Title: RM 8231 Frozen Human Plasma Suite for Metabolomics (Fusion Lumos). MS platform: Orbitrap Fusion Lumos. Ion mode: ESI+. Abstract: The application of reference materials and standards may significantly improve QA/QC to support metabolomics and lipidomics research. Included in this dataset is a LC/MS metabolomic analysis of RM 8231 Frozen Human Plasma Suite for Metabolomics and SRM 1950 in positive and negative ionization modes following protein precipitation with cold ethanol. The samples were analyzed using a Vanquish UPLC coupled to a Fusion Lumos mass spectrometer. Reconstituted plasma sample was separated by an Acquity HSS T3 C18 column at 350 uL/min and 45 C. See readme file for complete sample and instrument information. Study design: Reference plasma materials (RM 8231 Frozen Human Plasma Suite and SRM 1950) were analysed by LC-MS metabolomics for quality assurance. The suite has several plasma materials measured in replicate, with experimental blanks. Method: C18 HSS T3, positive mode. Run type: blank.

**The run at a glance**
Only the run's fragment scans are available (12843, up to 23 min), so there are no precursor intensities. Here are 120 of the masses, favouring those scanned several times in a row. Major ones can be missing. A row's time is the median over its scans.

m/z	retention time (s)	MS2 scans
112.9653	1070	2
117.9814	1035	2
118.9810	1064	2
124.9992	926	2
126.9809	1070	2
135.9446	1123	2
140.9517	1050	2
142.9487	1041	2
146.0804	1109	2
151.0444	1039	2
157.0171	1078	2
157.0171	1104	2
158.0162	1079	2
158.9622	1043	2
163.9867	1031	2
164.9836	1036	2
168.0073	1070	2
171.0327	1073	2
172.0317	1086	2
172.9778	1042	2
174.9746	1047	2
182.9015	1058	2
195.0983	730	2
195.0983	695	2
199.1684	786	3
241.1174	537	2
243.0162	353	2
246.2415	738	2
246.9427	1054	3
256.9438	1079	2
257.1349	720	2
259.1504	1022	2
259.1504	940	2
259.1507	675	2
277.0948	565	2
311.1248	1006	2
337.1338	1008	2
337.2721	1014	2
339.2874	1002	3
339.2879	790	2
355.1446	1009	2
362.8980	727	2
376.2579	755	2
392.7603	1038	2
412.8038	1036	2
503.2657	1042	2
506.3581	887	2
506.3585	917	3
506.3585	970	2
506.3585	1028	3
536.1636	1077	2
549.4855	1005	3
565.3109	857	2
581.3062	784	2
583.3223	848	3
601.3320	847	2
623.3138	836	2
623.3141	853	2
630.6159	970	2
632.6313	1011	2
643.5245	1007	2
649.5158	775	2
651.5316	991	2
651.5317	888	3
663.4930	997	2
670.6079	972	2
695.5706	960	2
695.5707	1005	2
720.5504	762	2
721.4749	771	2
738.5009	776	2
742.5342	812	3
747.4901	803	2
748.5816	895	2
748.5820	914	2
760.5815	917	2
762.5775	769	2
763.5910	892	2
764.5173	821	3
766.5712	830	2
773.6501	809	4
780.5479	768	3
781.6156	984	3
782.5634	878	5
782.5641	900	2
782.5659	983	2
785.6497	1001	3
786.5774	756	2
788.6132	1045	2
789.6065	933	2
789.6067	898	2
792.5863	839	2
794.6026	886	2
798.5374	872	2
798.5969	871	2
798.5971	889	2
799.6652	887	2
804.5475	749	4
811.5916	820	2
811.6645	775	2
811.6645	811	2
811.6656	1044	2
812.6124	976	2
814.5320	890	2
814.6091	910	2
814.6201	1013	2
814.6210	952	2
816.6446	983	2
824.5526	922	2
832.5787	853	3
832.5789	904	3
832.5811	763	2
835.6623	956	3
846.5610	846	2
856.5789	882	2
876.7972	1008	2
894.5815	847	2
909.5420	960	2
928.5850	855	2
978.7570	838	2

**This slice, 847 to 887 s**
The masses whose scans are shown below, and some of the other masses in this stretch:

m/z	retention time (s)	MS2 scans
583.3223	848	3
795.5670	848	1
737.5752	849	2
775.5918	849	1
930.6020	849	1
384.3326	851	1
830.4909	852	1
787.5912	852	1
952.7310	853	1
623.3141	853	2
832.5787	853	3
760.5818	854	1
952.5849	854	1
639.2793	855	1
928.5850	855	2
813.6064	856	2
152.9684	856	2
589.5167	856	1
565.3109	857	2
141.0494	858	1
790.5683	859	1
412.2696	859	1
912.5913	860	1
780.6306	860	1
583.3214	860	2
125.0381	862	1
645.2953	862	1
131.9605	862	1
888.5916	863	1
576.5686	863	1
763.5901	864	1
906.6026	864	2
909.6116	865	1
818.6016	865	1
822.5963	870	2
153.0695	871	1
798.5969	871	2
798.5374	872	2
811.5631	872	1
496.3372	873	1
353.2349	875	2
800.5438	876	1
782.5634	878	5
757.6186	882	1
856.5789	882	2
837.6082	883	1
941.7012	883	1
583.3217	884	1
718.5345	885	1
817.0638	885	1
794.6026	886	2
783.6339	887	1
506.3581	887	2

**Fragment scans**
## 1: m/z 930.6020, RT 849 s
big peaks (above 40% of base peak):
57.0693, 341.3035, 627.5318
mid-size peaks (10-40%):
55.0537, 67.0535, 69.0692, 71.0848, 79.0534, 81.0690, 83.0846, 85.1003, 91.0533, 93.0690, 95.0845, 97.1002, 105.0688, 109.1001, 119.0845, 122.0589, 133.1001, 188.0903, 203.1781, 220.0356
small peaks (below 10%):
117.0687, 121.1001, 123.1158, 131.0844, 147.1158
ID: [M+H]+ of C49H88NO13P; a weak lead is CCCCCC=CCC=CCC=CCC=CCCCC(=O)OC(COC(=O)CCCCCCCCCCCCCCCCC)COP(=O)(O)OCCNCC1(O)OCC(O)C(O)C1O or something close to it. Estimated probability 0.52. Class: Glycerophospholipids.
Fragment ions:
55.0537 = C4H7+
57.0693 = C4H9+
67.0535 = C5H7+
69.0692 = C5H9+
71.0848 = C5H11+
79.0534 = C6H7+
81.0690 = C6H9+
83.0846 = C6H11+
85.1003 = C6H13+
91.0533 = C7H7+
93.0690 = C7H9+
95.0845 = C7H11+
97.1002 = C7H13+
105.0688 = C8H9+
109.1001 = C8H13+
117.0687 = C9H9+
119.0845 = C9H11+
121.1001 = C9H13+
122.0589 = C7H8NO+
123.1158 = C9H15+
131.0844 = C10H11+
133.1001 = C10H13+
147.1158 = C11H15+
188.0903 = C8H14NO4+
203.1781 = C15H23+
220.0356 = C7H11NO5P+
341.3035 = C21H41O3+
627.5318 = C41H71O4+
Structure candidates for C49H88NO13P [M+H]+, most likely first:
CCCCCC=CCC=CCC=CCC=CCCCC(=O)OC(COC(=O)CCCCCCCCCCCCCCCCC)COP(=O)(O)OCCNCC1(O)OCC(O)C(O)C1O (0.32)
none of these (0.68)

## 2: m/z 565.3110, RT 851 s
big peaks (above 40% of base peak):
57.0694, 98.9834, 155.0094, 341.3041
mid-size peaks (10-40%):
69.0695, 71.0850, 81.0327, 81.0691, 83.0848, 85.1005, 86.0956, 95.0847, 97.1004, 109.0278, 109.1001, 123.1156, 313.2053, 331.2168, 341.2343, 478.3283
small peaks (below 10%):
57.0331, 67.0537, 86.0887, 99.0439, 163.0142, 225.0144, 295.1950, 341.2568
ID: Fragments with one fitting formula: 123.1156 C9H15+, 109.1001 C8H13+, 109.0278 C6H5O2+, 99.0439 C5H7O2+, 97.1004 C7H13+, 95.0847 C7H11+, 86.0956 C5H12N+, 85.1005 C6H13+, 83.0848 C6H11+, 81.0691 C6H9+, 81.0327 C5H5O+, 71.0850 C5H11+, 69.0695 C5H9+, 67.0537 C5H7+, 57.0694 C4H9+, 57.0331 C3H5O+. No confident formula. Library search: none.

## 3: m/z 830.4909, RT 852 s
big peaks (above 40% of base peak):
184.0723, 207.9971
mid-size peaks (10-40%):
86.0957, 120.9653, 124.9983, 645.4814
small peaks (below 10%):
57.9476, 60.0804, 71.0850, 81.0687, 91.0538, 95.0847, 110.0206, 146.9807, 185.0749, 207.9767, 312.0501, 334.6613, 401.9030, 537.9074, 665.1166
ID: Composition C44H74NNaO10P+; not identified further. Estimated probability 0.97. Class: Glycerophospholipids.
Fragment ions:
60.0804 = C3H10N+
71.0850 = C5H11+
81.0687 = C6H9+
86.0957 = C5H12N+
91.0538 = C7H7+
95.0847 = C7H11+
110.0206 = C3H5NNaO2+
146.9807 = C2H5NaO4P+
207.9971 = C3H8NNaO6P+

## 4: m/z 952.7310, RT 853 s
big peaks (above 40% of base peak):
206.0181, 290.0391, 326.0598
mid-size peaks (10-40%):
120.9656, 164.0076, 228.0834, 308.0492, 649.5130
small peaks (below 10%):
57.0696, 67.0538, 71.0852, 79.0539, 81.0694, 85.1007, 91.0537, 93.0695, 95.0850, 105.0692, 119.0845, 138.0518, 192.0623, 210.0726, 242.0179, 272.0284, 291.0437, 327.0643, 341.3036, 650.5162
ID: Fragments with one fitting formula: 95.0850 C7H11+, 91.0537 C7H7+, 81.0694 C6H9+, 71.0852 C5H11+, 67.0538 C5H7+, 57.0696 C4H9+. No confident formula. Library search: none.

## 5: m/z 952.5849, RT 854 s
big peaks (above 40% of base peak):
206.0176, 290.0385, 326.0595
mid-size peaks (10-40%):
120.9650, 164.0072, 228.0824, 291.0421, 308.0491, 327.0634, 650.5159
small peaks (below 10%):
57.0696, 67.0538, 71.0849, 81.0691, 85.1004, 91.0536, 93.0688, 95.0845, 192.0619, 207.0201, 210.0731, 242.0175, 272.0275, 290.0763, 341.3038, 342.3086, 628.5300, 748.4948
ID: Appears at about the same time as scan 1, and the two masses fit one molecule, C49H88NO13P, as [M+H]+ there and [M+Na]+ here. [M+Na]+ of C49H88NO13P; a weak lead is CCCCCC=CCC=CCC=CCC=CCCCC(=O)OC(COC(=O)CCCCCCCCCCCCCCCCC)COP(=O)(O)OCCNCC1(O)OCC(O)C(O)C1O or something close to it. Estimated probability 0.52. Class: Glycerophospholipids.
Fragment ions:
57.0696 = C4H9+
67.0538 = C5H7+
71.0849 = C5H11+
91.0536 = C7H7+
95.0845 = C7H11+
164.0072 = C2H8NNaO4P+
192.0619 = C8H11NNaO3+
206.0176 = C4H10NNaO5P+
210.0731 = C8H13NNaO4+
228.0824 = C8H15NNaO5+
242.0175 = C7H10NNaO5P+
272.0275 = C8H12NNaO6P+
290.0385 = C8H14NNaO7P+
308.0491 = C8H16NNaO8P+
326.0595 = C8H18NNaO9P+
650.5159 = C35H72NO9+
Structure candidates for C49H88NO13P [M+Na]+, most likely first:
CCCCCC=CCC=CCC=CCC=CCCCC(=O)OC(COC(=O)CCCCCCCCCCCCCCCCC)COP(=O)(O)OCCNCC1(O)OCC(O)C(O)C1O (0.36)
CCCCCC=CCC=CCC=CCC=CCCCCCC(=O)OC(COC(=O)CCCCCCCCCCCCCCC)COP(=O)(O)OCCNCC1(O)OCC(O)C(O)C1O (0.03)
none of these (0.61)

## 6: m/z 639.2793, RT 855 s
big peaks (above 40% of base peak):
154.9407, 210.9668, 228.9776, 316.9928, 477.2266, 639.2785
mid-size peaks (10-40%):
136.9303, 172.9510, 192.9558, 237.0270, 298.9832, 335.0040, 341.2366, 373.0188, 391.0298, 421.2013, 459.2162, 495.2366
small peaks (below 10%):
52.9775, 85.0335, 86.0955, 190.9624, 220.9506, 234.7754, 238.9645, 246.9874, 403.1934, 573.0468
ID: Precursor loses C6H10O5 to 477.2266, C6H12O6 to 459.2162. Fragments with one fitting formula: 86.0955 C5H12N+. No confident formula. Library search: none.

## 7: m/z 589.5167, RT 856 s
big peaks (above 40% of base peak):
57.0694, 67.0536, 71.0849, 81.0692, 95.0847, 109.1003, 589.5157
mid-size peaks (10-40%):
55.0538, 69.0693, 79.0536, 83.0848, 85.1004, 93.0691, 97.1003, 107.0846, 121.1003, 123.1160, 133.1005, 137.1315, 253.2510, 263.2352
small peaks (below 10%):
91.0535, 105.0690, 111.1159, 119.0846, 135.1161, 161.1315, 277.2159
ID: C38H69O4+; most likely C38H70O5 as [M+H-H2O]+. No structure assigned. Estimated probability 0.86. Class: Glycerolipids.
Fragment ions:
55.0538 = C4H7+
57.0694 = C4H9+
67.0536 = C5H7+
69.0693 = C5H9+
71.0849 = C5H11+
79.0536 = C6H7+
81.0692 = C6H9+
83.0848 = C6H11+
85.1004 = C6H13+
91.0535 = C7H7+
93.0691 = C7H9+
95.0847 = C7H11+
97.1003 = C7H13+
105.0690 = C8H9+
107.0846 = C8H11+
109.1003 = C8H13+
111.1159 = C8H15+
119.0846 = C9H11+
121.1003 = C9H13+
123.1160 = C9H15+
133.1005 = C10H13+
135.1161 = C10H15+
137.1315 = C10H17+
161.1315 = C12H17+
253.2510 = C17H33O+
263.2352 = C18H31O+
589.5157 = C38H69O4+ precursor

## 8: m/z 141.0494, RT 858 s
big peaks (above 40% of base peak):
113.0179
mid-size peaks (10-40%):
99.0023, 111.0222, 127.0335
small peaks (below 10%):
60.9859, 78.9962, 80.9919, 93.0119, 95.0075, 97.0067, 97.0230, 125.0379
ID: Precursor loses C2H4 to 113.0179, C3H6 to 99.0023. No confident formula. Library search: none.

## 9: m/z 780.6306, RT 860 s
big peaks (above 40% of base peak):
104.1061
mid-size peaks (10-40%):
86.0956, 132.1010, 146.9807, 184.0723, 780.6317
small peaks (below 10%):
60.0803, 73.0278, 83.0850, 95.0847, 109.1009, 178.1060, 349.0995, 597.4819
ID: Fragments with one fitting formula: 132.1010 C6H14NO2+, 104.1061 C5H14NO+, 86.0956 C5H12N+, 60.0803 C3H10N+. Often a marker: 104.1061 (choline); isomers are possible. No confident formula. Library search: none.

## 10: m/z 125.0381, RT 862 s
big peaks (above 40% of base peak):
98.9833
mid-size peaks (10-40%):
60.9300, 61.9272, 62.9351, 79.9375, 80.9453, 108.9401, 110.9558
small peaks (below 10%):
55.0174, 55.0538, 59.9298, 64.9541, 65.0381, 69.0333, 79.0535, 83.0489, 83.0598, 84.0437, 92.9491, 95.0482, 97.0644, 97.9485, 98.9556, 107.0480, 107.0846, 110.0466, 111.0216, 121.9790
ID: No confident formula. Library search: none.

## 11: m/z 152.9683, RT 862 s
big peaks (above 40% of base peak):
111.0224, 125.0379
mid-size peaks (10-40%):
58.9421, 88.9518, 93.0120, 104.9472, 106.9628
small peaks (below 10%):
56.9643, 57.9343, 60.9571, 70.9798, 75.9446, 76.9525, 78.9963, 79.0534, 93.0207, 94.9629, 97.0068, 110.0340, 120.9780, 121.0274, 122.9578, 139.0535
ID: Precursor loses CH2O2 to 106.9628, CH2O2 + H2O to 88.9518. No confident formula. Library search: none.

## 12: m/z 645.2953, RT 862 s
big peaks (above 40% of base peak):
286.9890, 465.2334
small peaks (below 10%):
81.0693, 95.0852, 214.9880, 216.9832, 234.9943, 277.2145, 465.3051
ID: Fragments with one fitting formula: 95.0852 C7H11+, 81.0693 C6H9+. No confident formula. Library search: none.

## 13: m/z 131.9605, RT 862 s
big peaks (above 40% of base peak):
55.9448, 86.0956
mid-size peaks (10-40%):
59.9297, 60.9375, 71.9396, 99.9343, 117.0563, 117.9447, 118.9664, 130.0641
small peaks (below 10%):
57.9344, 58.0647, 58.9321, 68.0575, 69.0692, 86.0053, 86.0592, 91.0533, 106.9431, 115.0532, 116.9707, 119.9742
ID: Likely inorganic or metal-containing ion. Estimated probability 0.80.

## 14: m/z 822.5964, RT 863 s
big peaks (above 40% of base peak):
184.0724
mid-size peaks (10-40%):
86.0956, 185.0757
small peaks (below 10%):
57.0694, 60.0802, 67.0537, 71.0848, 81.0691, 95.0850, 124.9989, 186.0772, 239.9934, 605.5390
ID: Composition C47H85NO8P+; not identified further. Estimated probability 0.99. Class: Glycerophospholipids.
Fragment ions:
81.0691 = C6H9+
86.0956 = C5H12N+
124.9989 = C2H6O4P+
184.0724 = C5H15NO4P+

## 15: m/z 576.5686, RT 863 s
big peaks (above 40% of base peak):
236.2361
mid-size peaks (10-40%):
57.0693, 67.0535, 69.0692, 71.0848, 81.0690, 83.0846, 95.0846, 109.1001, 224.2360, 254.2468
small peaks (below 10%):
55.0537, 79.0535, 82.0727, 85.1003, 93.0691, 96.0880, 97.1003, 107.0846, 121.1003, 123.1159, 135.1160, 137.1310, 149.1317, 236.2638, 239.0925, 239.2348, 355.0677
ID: Composition C38H74NO2+; not identified further. Estimated probability 0.99.
Fragment ions:
55.0537 = C4H7+
57.0693 = C4H9+
67.0535 = C5H7+
69.0692 = C5H9+
71.0848 = C5H11+
79.0535 = C6H7+
81.0690 = C6H9+
83.0846 = C6H11+
85.1003 = C6H13+
93.0691 = C7H9+
95.0846 = C7H11+
97.1003 = C7H13+
109.1001 = C8H13+
121.1003 = C9H13+
123.1159 = C9H15+
135.1160 = C10H15+
137.1310 = C10H17+
224.2360 = C15H30N+
236.2361 = C16H30N+
239.2348 = C16H31O+
254.2468 = C16H32NO+

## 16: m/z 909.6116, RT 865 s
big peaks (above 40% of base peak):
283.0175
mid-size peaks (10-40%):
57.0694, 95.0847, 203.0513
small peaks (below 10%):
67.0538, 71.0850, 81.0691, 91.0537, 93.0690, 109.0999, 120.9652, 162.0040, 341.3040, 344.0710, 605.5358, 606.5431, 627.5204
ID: Fragments with one fitting formula: 95.0847 C7H11+, 93.0690 C7H9+, 81.0691 C6H9+, 71.0850 C5H11+, 67.0538 C5H7+, 57.0694 C4H9+. No confident formula. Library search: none.

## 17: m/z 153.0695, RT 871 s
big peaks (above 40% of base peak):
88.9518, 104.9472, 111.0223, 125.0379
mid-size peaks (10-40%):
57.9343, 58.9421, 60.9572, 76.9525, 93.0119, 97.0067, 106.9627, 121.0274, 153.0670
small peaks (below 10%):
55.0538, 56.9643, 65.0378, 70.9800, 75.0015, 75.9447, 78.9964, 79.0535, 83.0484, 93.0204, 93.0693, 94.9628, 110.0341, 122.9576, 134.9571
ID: Likely metal adduct ion. Estimated probability 0.58.

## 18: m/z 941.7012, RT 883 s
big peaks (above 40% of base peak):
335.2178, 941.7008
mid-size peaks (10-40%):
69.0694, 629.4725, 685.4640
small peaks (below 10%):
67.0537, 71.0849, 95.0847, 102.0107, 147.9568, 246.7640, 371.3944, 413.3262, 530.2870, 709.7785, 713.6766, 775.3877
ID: C55H98NaO10+; most likely C55H98O10 as [M+Na]+. No structure assigned. Estimated probability 0.80. Class: Glycerolipids.
Fragment ions:
67.0537 = C5H7+
69.0694 = C5H9+
71.0849 = C5H11+
95.0847 = C7H11+
713.6766 = C48H89O3+
941.7008 = C55H98NaO10+ precursor

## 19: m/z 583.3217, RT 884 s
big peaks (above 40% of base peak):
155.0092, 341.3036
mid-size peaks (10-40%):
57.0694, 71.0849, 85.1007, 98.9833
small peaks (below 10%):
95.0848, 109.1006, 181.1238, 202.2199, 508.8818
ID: [M+H-H2O]+ of LPI 18:0, C27H53O12P. Estimated probability 0.91.
Fragment ions:
57.0694 = C4H9+
71.0849 = C5H11+
85.1007 = C6H13+
95.0848 = C7H11+
98.9833 = H4O4P+
109.1006 = C8H13+
155.0092 = C3H8O5P+
341.3036 = C21H41O3+

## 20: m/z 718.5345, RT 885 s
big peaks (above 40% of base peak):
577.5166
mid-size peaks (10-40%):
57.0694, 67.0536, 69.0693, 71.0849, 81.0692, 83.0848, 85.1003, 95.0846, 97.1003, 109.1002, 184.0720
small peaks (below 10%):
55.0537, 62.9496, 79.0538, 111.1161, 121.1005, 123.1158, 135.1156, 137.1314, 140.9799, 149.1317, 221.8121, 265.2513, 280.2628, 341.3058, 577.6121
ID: Composition C39H77NO8P+; not identified further. Estimated probability 1.00. Class: Glycerophospholipids.
Fragment ions:
55.0537 = C4H7+
57.0694 = C4H9+
67.0536 = C5H7+
69.0693 = C5H9+
71.0849 = C5H11+
79.0538 = C6H7+
81.0692 = C6H9+
83.0848 = C6H11+
85.1003 = C6H13+
95.0846 = C7H11+
97.1003 = C7H13+
109.1002 = C8H13+
111.1161 = C8H15+
121.1005 = C9H13+
123.1158 = C9H15+
135.1156 = C10H15+
137.1314 = C10H17+
149.1317 = C11H17+
184.0720 = C5H15NO4P+
265.2513 = C18H33O+
577.5166 = C37H69O4+ (C2H8NO4P lost)

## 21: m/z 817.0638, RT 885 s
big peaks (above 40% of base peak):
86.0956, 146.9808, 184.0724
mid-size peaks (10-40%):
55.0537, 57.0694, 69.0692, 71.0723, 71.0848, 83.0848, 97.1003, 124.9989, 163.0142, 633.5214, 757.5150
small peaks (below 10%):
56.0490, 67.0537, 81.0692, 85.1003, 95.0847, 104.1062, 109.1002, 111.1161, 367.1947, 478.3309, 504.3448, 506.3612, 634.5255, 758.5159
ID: Fragments with one fitting formula: 111.1161 C8H15+, 109.1002 C8H13+, 104.1062 C5H14NO+, 97.1003 C7H13+, 95.0847 C7H11+, 86.0956 C5H12N+, 85.1003 C6H13+, 83.0848 C6H11+, 81.0692 C6H9+, 71.0848 C5H11+, 69.0692 C5H9+, 67.0537 C5H7+, 57.0694 C4H9+, 56.0490 C3H6N+, 55.0537 C4H7+. No confident formula. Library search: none.

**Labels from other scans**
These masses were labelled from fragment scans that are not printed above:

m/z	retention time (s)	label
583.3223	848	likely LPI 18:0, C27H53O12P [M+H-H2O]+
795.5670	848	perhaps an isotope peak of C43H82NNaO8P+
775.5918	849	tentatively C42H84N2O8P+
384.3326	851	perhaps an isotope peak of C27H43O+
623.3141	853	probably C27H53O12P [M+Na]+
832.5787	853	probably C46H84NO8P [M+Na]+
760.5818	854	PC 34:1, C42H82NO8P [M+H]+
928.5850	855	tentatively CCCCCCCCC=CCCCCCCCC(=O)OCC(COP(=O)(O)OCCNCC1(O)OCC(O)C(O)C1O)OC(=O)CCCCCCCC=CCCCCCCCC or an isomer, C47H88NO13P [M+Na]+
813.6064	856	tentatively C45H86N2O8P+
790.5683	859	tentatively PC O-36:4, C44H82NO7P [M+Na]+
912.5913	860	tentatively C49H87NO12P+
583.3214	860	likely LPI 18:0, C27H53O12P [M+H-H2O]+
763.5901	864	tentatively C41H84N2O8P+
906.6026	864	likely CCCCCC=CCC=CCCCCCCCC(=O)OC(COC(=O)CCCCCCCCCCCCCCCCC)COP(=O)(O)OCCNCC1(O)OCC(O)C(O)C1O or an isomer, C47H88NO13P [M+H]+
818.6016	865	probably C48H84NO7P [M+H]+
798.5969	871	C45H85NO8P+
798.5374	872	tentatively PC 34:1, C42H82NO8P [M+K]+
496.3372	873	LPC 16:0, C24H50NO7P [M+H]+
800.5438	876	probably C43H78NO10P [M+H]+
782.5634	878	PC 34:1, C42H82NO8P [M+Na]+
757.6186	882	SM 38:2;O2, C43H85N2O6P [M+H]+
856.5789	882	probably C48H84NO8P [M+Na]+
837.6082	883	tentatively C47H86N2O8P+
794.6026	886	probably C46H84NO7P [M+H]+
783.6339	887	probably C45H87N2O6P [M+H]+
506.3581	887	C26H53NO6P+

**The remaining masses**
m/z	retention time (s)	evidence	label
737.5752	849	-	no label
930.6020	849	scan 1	tentatively CCCCCC=CCC=CCC=CCC=CCCCC(=O)OC(COC(=O)CCCCCCCCCCCCCCCCC)COP(=O)(O)OCCNCC1(O)OCC(O)C(O)C1O or an isomer, C49H88NO13P [M+H]+
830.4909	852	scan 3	C44H74NNaO10P+
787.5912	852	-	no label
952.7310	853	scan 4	no label
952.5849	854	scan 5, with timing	probably [M+Na]+ of the molecule that gives 930.6020 (C49H88NO13P)
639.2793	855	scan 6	no label
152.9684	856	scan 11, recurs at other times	no label (perhaps background, or a peak's tail)
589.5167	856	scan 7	probably C38H70O5 [M+H-H2O]+
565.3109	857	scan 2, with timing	probably [M+H-2H2O]+ of the molecule that gives 583.3214 (likely LPI 18:0)
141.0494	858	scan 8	no label
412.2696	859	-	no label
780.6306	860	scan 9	no label
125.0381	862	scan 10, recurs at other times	no label (perhaps background, or a peak's tail)
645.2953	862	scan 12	no label
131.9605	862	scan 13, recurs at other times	probably an inorganic or metal-containing ion (perhaps background, or a peak's tail)
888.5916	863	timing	probably [M+H-H2O]+ of the molecule that gives 906.6026 (C47H88NO13P)
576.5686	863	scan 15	C38H74NO2+
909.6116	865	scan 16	no label
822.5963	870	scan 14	C47H85NO8P+
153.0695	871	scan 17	probably a metal adduct ion
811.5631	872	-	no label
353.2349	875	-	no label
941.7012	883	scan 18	probably C55H98O10 [M+Na]+
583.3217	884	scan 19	LPI 18:0, C27H53O12P [M+H-H2O]+
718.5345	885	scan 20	C39H77NO8P+
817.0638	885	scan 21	no label

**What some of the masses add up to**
- At 849 s, 2 masses probably come from one molecule, tentatively CCCCCC=CCC=CCC=CCC=CCCCC(=O)OC(COC(=O)CCCCCCCCCCCCCCCCC)COP(=O)(O)OCCNCC1(O)OCC(O)C(O)C1O or an isomer (C49H88NO13P): 930.6020 [M+H]+ and 952.5849 [M+Na]+.
- At 860 s, 2 masses probably come from one molecule, likely LPI 18:0 (C27H53O12P): 583.3214 [M+H-H2O]+ and 565.3109 [M+H-2H2O]+.
- At 864 s, 2 masses probably come from one molecule, likely CCCCCC=CCC=CCCCCCCCC(=O)OC(COC(=O)CCCCCCCCCCCCCCCCC)COP(=O)(O)OCCNCC1(O)OCC(O)C(O)C1O or an isomer (C47H88NO13P): 906.6026 [M+H]+ and 888.5916 [M+H-H2O]+.